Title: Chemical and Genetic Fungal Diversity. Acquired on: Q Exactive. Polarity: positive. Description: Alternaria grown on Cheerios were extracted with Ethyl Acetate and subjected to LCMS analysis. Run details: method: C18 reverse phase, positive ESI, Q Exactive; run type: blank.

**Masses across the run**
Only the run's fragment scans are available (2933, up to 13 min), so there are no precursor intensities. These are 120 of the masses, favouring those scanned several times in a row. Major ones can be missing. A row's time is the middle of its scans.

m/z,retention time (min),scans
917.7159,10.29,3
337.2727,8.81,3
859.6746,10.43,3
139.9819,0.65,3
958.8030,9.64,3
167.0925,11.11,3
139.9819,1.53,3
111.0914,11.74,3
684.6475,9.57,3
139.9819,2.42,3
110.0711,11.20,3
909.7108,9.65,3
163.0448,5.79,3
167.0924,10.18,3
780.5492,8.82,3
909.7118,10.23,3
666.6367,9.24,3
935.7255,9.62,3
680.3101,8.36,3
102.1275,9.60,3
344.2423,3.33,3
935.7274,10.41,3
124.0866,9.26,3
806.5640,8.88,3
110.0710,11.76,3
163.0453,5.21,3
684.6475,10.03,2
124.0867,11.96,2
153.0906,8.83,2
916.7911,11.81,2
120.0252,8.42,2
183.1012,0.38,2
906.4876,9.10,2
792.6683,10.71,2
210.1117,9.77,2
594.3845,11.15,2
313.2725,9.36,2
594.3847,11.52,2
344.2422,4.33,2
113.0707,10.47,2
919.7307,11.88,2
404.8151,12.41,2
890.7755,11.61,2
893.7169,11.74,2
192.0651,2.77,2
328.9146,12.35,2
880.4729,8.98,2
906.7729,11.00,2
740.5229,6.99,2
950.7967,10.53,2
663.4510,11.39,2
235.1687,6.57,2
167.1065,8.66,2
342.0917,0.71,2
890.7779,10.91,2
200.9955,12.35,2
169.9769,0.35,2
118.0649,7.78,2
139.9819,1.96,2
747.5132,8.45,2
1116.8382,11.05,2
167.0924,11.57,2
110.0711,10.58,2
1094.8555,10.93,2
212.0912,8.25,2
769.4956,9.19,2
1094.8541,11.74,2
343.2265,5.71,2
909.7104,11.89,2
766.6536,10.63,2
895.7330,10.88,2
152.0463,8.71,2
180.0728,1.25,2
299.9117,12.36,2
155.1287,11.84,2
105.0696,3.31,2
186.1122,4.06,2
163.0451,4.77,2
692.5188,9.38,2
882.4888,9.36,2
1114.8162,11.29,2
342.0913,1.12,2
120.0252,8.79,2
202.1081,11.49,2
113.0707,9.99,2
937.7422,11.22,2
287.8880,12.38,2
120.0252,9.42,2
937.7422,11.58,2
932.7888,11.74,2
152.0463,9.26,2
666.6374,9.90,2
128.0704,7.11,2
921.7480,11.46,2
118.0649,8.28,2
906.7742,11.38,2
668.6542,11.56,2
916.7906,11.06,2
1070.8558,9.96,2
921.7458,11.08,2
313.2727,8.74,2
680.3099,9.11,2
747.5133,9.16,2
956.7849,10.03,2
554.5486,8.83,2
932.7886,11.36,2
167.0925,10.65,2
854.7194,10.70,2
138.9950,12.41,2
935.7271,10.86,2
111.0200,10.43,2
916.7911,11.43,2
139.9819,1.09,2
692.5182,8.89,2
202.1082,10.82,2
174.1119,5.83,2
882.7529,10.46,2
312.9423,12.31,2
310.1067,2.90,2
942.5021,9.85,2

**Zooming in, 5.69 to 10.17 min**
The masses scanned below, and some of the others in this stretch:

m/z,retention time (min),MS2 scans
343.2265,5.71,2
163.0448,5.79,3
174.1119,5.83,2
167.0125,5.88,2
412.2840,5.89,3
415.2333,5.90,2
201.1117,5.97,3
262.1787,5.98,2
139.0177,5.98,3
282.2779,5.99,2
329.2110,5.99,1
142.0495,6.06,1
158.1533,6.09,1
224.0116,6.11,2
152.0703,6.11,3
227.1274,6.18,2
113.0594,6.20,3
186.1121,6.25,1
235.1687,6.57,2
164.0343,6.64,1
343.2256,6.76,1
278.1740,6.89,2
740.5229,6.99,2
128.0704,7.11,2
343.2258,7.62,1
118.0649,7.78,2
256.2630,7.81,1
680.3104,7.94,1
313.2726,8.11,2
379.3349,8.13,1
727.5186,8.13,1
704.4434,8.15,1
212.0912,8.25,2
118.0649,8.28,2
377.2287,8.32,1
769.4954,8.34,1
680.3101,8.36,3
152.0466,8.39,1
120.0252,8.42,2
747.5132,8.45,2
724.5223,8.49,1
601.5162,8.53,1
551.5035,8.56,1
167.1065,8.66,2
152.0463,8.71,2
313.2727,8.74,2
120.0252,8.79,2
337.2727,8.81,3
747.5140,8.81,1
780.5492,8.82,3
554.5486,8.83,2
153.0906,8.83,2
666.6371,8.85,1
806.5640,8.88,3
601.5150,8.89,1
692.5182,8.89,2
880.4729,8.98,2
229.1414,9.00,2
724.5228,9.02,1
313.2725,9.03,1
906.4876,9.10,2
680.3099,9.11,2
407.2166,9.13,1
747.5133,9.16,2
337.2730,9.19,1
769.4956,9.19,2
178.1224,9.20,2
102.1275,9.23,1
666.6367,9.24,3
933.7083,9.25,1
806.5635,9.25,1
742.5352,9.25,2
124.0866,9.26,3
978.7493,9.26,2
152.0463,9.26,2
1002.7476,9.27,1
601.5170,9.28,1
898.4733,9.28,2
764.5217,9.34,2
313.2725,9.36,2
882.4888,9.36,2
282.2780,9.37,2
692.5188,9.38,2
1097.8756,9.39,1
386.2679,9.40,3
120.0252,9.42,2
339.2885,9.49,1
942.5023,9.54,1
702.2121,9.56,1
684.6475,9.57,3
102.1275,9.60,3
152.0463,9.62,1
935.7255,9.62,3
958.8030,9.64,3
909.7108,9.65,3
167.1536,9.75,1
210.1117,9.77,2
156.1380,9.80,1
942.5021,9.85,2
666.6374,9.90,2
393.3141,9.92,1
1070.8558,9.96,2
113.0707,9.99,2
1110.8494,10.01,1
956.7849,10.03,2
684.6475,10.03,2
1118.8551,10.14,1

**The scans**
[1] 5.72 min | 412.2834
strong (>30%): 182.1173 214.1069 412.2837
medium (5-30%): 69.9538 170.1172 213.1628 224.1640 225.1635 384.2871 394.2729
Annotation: Precursor loses H2O to 394.2729. Ion formula C26H38NO3+; adduct and structure open. (p = 0.99)

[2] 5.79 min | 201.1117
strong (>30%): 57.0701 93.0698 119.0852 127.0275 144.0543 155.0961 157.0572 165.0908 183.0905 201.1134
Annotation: Precursor loses 2 H2O to 165.0908. Low-mass fragments fit 93.0698 C7H9+, 57.0701 C4H9+. No formula scored well. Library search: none.

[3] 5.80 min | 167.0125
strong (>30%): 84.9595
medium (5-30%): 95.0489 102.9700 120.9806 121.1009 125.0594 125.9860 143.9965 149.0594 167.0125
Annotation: Probably not a sample metabolite as such: calcium adduct ion, CaC5H7N2O2+. This scan alone may not settle the call. (p = 0.87)

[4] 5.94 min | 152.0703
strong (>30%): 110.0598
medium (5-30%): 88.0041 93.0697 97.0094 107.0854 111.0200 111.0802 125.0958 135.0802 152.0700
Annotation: Precursor loses C2H2O to 110.0598. Likely formula C8H9NO2 ([M+H]+, ion C8H10NO2+).

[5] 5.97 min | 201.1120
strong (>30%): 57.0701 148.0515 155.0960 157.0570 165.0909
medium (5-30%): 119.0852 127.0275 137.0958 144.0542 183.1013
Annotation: Precursor loses H2O to 183.1013, 2 H2O to 165.0909, CH2O2 + H2O to 137.0958. Likely formula C10H16O4 ([M+H]+, ion C10H17O4+).

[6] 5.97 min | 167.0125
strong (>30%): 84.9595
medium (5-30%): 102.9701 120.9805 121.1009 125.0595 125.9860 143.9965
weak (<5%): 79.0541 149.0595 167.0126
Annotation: Likely inorganic or metal-containing ion. (p = 0.80)

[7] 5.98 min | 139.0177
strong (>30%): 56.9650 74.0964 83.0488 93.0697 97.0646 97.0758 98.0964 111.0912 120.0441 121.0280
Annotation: No formula scored well. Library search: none.

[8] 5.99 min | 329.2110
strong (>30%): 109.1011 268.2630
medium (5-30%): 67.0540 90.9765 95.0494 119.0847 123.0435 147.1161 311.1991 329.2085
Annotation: Ion formula probably C21H29O3+. This scan alone may not settle the call. Some main peaks are unassigned, so the spectrum may be mixed.

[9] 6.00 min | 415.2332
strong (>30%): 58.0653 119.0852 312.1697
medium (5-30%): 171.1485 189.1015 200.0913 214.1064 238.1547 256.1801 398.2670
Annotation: [M+H]+ of C22H30N4O4; a weak lead is Tentoxin, CC(C)CC1NC(=O)C(C)N(C)C(=O)CNC(=O)C(=Cc2ccccc2)N(C)C1=O or something close to it. (p = 0.69)

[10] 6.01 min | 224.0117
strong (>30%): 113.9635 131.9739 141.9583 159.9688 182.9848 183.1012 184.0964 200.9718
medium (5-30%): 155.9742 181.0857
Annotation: Probably not a sample metabolite as such: iron adduct ion, FeC7H10N3O2+. (p = 0.90)

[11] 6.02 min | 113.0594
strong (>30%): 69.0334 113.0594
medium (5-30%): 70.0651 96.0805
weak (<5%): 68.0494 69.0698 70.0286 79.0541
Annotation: Low-mass fragments fit 79.0541 C6H7+, 70.0286 C3H4NO+, 69.0698 C5H9+, 69.0334 C4H5O+. No formula scored well. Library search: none.

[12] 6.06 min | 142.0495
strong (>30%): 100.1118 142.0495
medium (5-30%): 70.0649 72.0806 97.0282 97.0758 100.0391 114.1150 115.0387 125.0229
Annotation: Precursor loses NH3 to 125.0229, HCN to 115.0387, C2H2O to 100.0391, CH3NO to 97.0282. Ion formula C6H8NO3+; adduct and structure open. This scan alone may not settle the call.

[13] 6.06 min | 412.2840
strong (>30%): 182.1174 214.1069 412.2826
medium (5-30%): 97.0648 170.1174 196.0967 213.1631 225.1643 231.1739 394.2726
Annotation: Precursor loses H2O to 394.2726. Ion formula C26H38NO3+; adduct and structure open. (p = 0.99)

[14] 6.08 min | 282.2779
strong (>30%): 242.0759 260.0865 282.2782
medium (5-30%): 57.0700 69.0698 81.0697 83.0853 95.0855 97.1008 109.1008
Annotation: Ion formula C18H36NO+; adduct and structure open. (p = 0.99)

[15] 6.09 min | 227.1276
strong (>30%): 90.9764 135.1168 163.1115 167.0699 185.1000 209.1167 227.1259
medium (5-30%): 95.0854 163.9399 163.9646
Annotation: Precursor loses H2O to 209.1167, CH2O2 + H2O to 163.1115, C5H8O4 to 95.0854. Likely formula C12H18O4 ([M+H]+, ion C12H19O4+). (p = 0.93)

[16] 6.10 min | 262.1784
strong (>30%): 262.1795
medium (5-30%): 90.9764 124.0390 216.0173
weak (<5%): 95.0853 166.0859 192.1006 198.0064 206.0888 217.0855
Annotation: Ion formula probably C16H24NO2+. This scan alone may not settle the call.

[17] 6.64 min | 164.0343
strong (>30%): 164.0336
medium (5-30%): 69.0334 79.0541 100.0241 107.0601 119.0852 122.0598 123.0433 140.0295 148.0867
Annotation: Low-mass fragments fit 69.0334 C4H5O+. No formula scored well. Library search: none.

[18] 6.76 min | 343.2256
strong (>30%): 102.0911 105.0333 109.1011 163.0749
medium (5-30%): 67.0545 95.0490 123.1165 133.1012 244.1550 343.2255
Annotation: Fragments: 163.0749 C10H11O2+, 123.1165 C9H15+, 109.1011 C8H13+, 105.0333 C7H5O+, 95.0490 C6H7O+, 67.0545 C5H7+. Ion formula probably C22H31O3+. (p = 0.89)

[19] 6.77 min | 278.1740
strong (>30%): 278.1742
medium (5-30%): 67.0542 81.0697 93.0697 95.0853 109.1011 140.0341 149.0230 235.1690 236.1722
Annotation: Precursor loses HNCO to 235.1690. Likely formula C16H23NO3 ([M+H]+, ion C16H24NO3+). (p = 0.97).
Chance of each structure for C16H23NO3 [M+H]+:
- Cordypyridone B, C=CC1(C)CC(C)CC(C)C1c1c(O)ccn(O)c1=O 0.18
- CC1CC(C)C2c3c(ccn(O)c3=O)OC(C)C2(C)C1 0.08
- Asperpyridone A, COn1ccc2c(c1=O)C1C(C)CC(C)CC1C(C)O2 0.04
- Hypocrellutin A, CC1CC(C)C2c3c(ccn(O)c3=O)OC(C)(C1)C2C 0.04
- Methyl pyridoxatin, C=CC1CC(C)CC(C)C1c1c(O)ccn(OC)c1=O 0.03
- other 0.63

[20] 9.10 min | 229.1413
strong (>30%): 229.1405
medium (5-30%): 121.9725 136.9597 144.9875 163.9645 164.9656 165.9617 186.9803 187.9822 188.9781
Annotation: No formula scored well. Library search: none.

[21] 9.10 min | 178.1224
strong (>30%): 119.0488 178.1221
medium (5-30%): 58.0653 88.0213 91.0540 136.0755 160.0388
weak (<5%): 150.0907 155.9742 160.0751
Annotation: Precursor loses C2H4 to 150.0907, C3H6 to 136.0755, C3H9N to 119.0488. Likely formula C11H15NO ([M+H]+, ion C11H16NO+). (p = 0.87)

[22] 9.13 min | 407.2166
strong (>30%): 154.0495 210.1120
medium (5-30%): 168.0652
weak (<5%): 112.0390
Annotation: Low-mass fragments fit 168.0652 C8H10NO3+, 154.0495 C7H8NO3+. Tentative formulas, best first: C21H31N2O6+, score 0.61. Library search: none.

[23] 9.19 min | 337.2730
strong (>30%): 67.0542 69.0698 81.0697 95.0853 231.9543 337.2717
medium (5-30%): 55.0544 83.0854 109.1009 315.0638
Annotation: Assigned product ions: 95.0853 C7H11+, 81.0697 C6H9+, 67.0542 C5H7+. Likely the lipid MG 18:2 (C21H38O4, [M+H-H2O]+). (p = 0.73)

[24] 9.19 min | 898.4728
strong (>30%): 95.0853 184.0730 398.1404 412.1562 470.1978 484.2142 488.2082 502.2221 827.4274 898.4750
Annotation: Low-mass fragments fit 95.0853 C7H11+. No formula scored well. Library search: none.

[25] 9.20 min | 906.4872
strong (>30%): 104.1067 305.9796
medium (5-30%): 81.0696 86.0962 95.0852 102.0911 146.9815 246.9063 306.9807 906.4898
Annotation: Low-mass fragments fit 104.1067 C5H14NO+, 102.0911 C5H12NO+, 95.0852 C7H11+, 86.0962 C5H12N+, 81.0696 C6H9+. Commonly read as 104.1067 (choline), though other structures fit. No formula scored well. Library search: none.

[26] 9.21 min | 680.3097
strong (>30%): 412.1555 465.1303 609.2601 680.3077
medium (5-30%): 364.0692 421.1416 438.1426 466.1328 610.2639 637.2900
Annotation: No formula scored well. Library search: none.

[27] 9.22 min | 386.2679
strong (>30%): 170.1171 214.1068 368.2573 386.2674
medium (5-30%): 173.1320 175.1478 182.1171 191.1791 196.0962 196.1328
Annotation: Precursor loses H2O to 368.2573. Likely formula C24H35NO3 ([M+H]+, ion C24H36NO3+). (p = 0.92)

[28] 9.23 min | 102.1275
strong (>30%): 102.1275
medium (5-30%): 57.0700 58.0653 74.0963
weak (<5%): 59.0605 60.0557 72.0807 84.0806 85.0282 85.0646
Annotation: Precursor loses C2H4 to 74.0963, C2H7N to 57.0700. [M+H]+ of C6H15N; best candidate, uncertain: Triethylamine, CCN(CC)CC. (p = 0.60).
Chance of each structure for C6H15N [M+H]+:
- Triethylamine, CCN(CC)CC 0.60
- N,N-dimethylbutylamine, CCCCN(C)C 0.04
- hexylamine, CCCCCCN 0.03
- other 0.33

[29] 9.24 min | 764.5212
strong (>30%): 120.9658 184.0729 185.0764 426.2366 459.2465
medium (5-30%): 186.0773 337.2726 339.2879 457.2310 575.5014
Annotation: Ion formula probably C41H76NNaO8P+. This ion alone may not settle the call. (p = 0.75)

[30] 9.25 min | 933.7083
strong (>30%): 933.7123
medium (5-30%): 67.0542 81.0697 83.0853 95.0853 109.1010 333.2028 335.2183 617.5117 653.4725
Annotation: Ion formula probably C57H96NaO8+. What was isolated is the M+2 isotope of that ion. (p = 0.58)

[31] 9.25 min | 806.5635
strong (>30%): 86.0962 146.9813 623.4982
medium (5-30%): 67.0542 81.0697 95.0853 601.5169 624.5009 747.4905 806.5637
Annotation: Precursor loses C3H9N to 747.4905. Peaks explained: 747.4905 C41H73NaO8P+, 146.9813 C2H5NaO4P+, 86.0962 C5H12N+. Likely formula C44H82NO8P ([M+Na]+, ion C44H82NNaO8P+). (p = 0.84) Class: Glycerophospholipids.

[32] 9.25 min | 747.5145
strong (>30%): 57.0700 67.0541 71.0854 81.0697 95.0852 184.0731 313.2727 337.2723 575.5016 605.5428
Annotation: Elutes with scan 23, and together they fit one molecule, C21H38O4, as [M+H-H2O]+ there and [2M+K]+ here. Going by this scan only: Low-mass fragments fit 95.0852 C7H11+, 81.0697 C6H9+, 71.0854 C5H11+, 67.0541 C5H7+, 57.0700 C4H9+. No formula scored well. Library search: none.

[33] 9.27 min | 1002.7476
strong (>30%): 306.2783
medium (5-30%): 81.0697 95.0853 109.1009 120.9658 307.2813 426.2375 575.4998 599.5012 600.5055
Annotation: Ion formula probably C59H105NO9P+. This ion alone may not settle the call. (p = 0.62)

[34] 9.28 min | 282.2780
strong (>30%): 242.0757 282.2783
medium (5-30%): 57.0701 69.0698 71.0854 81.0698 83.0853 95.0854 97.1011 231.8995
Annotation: Ion formula C18H36NO+; adduct and structure open. (p = 0.99) Class: Fatty Acyls.

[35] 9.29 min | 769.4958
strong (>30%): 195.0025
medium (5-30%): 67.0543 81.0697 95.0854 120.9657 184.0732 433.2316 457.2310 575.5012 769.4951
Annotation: Likely formula C40H75O10P ([M+Na]+, ion C40H75NaO10P+). This scan alone may not settle the call. (p = 0.85)

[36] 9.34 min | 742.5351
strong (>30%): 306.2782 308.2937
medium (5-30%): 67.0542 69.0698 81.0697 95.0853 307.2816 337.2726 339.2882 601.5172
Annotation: Precursor loses C2H8NO4P to 601.5172. [M+H]+ of C41H76NO8P; a weak lead is LNAPE 18:1/N-18:2, CCCCCC=CCC=CCCCCCCCC(=O)NCCOP(=O)(O)OCC(O)COC(=O)CCCCCCCC=CCCCCCCCC or something close to it. (p = 0.56)

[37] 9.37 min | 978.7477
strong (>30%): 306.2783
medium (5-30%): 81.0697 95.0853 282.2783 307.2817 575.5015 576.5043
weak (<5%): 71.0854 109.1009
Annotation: Low-mass fragments fit 95.0853 C7H11+, 81.0697 C6H9+. No formula scored well. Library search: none.

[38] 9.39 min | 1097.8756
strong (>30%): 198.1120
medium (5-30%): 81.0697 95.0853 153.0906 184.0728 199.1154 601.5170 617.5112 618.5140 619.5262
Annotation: Low-mass fragments fit 95.0853 C7H11+, 81.0697 C6H9+. No formula scored well. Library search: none.

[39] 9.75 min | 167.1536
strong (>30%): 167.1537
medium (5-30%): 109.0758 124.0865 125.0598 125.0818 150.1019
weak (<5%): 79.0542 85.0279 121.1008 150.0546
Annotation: Ion formula probably C10H19N2+. This spectrum alone may not be enough to confirm it.

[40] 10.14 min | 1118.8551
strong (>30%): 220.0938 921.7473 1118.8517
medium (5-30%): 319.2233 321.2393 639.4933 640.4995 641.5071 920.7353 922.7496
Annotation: No formula scored well. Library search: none.

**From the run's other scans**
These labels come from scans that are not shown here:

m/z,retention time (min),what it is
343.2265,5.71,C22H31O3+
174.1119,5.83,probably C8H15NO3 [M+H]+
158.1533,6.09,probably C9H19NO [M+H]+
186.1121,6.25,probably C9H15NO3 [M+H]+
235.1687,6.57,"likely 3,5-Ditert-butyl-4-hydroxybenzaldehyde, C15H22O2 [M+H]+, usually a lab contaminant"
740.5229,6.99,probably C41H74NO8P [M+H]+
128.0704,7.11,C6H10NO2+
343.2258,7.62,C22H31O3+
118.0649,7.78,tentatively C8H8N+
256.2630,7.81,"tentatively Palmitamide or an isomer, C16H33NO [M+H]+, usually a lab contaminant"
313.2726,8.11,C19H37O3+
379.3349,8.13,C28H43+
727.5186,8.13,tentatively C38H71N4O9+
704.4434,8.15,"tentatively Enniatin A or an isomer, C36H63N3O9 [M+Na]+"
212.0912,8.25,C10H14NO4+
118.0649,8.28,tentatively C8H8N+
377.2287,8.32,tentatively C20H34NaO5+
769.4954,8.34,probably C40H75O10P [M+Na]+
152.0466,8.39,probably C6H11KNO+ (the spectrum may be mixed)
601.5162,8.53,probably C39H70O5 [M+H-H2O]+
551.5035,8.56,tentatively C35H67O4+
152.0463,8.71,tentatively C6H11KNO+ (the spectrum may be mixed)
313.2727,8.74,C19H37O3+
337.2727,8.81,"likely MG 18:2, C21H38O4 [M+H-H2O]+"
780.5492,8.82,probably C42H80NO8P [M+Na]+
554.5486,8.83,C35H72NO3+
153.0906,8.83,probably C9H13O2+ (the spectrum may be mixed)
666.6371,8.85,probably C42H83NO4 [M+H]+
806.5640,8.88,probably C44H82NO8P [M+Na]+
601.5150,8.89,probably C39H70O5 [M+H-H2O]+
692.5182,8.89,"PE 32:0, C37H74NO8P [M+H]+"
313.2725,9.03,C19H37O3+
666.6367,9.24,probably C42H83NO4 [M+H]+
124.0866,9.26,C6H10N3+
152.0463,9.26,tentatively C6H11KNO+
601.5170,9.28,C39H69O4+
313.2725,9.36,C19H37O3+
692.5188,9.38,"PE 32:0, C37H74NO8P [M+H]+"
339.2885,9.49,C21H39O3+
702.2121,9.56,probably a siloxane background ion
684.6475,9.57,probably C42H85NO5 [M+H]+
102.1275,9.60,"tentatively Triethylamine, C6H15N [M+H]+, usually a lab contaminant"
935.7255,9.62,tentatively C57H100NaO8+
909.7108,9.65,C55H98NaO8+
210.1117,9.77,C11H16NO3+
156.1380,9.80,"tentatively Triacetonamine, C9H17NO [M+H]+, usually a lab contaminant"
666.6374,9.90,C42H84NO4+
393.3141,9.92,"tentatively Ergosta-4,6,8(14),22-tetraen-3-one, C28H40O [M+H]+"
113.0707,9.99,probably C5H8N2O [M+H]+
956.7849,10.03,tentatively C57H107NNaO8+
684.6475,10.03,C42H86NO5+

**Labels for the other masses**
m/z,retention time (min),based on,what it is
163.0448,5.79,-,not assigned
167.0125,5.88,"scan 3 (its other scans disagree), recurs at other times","probably a calcium adduct ion (perhaps background, or a peak's tail)"
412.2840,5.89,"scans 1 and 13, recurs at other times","C26H38NO3+ (perhaps background, or a peak's tail)"
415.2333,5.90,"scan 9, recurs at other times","tentatively Tentoxin or an isomer, C22H30N4O4 [M+H]+ (perhaps background, or a peak's tail)"
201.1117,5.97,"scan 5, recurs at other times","probably C10H16O4 [M+H]+ (perhaps background, or a peak's tail)"
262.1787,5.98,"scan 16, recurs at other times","tentatively C16H24NO2+ (perhaps background, or a peak's tail)"
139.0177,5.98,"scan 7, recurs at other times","not assigned (perhaps background, or a peak's tail)"
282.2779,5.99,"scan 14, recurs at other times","C18H36NO+ (perhaps background, or a peak's tail)"
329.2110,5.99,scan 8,tentatively C21H29O3+ (the spectrum may be mixed)
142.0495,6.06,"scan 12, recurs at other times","probably C6H8NO3+ (perhaps background, or a peak's tail)"
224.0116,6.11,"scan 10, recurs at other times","probably an iron adduct ion (perhaps background, or a peak's tail)"
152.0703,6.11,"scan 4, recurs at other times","probably C8H9NO2 [M+H]+ (perhaps background, or a peak's tail)"
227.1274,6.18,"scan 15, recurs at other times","probably C12H18O4 [M+H]+ (perhaps background, or a peak's tail)"
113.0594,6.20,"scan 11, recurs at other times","not assigned (perhaps background, or a peak's tail)"
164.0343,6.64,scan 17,not assigned
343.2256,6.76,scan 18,tentatively C22H31O3+
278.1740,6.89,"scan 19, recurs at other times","probably C16H23NO3 [M+H]+ (perhaps background, or a peak's tail)"
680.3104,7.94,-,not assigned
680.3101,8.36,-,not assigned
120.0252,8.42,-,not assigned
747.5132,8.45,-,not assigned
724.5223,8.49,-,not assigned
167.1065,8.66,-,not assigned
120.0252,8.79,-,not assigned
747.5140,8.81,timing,probably [2M+K]+ of the molecule that gives 337.2727 (likely MG 18:2)
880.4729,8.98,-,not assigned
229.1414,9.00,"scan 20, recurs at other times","not assigned (perhaps background, or a peak's tail)"
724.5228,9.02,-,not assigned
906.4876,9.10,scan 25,not assigned
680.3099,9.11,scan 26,not assigned
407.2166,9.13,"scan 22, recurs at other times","not assigned (perhaps background, or a peak's tail)"
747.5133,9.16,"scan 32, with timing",probably [2M+K]+ of the molecule that gives 337.2730 (likely MG 18:2)
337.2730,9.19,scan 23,"likely MG 18:2, C21H38O4 [M+H-H2O]+"
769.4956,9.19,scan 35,probably C40H75O10P [M+Na]+
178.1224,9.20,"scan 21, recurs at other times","probably C11H15NO [M+H]+ (perhaps background, or a peak's tail)"
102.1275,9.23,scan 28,"tentatively Triethylamine, C6H15N [M+H]+, usually a lab contaminant"
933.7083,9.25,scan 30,perhaps an isotope peak of C57H96NaO8+
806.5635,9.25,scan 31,probably C44H82NO8P [M+Na]+
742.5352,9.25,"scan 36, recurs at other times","tentatively LNAPE 18:1/N-18:2 or an isomer, C41H76NO8P [M+H]+ (perhaps background, or a peak's tail)"
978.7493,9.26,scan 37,not assigned
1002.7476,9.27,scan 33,tentatively C59H105NO9P+
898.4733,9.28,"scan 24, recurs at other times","not assigned (perhaps background, or a peak's tail)"
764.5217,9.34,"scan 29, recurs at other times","tentatively C41H76NNaO8P+ (perhaps background, or a peak's tail)"
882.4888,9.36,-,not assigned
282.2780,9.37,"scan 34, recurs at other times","C18H36NO+ (perhaps background, or a peak's tail)"
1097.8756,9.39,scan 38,not assigned
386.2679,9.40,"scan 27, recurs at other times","probably C24H35NO3 [M+H]+ (perhaps background, or a peak's tail)"
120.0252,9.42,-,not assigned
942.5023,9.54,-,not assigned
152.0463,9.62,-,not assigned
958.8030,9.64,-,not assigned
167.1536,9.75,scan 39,tentatively C10H19N2+
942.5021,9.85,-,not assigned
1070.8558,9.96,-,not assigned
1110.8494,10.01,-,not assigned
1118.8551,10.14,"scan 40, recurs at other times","not assigned (perhaps background, or a peak's tail)"

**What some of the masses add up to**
- At 8.81 min, 2 masses probably come from one molecule, likely MG 18:2 (C21H38O4): 337.2727 [M+H-H2O]+ and 747.5140 [2M+K]+.
- At 9.19 min, 2 masses probably come from one molecule, likely MG 18:2 (C21H38O4): 337.2730 [M+H-H2O]+ and 747.5133 [2M+K]+.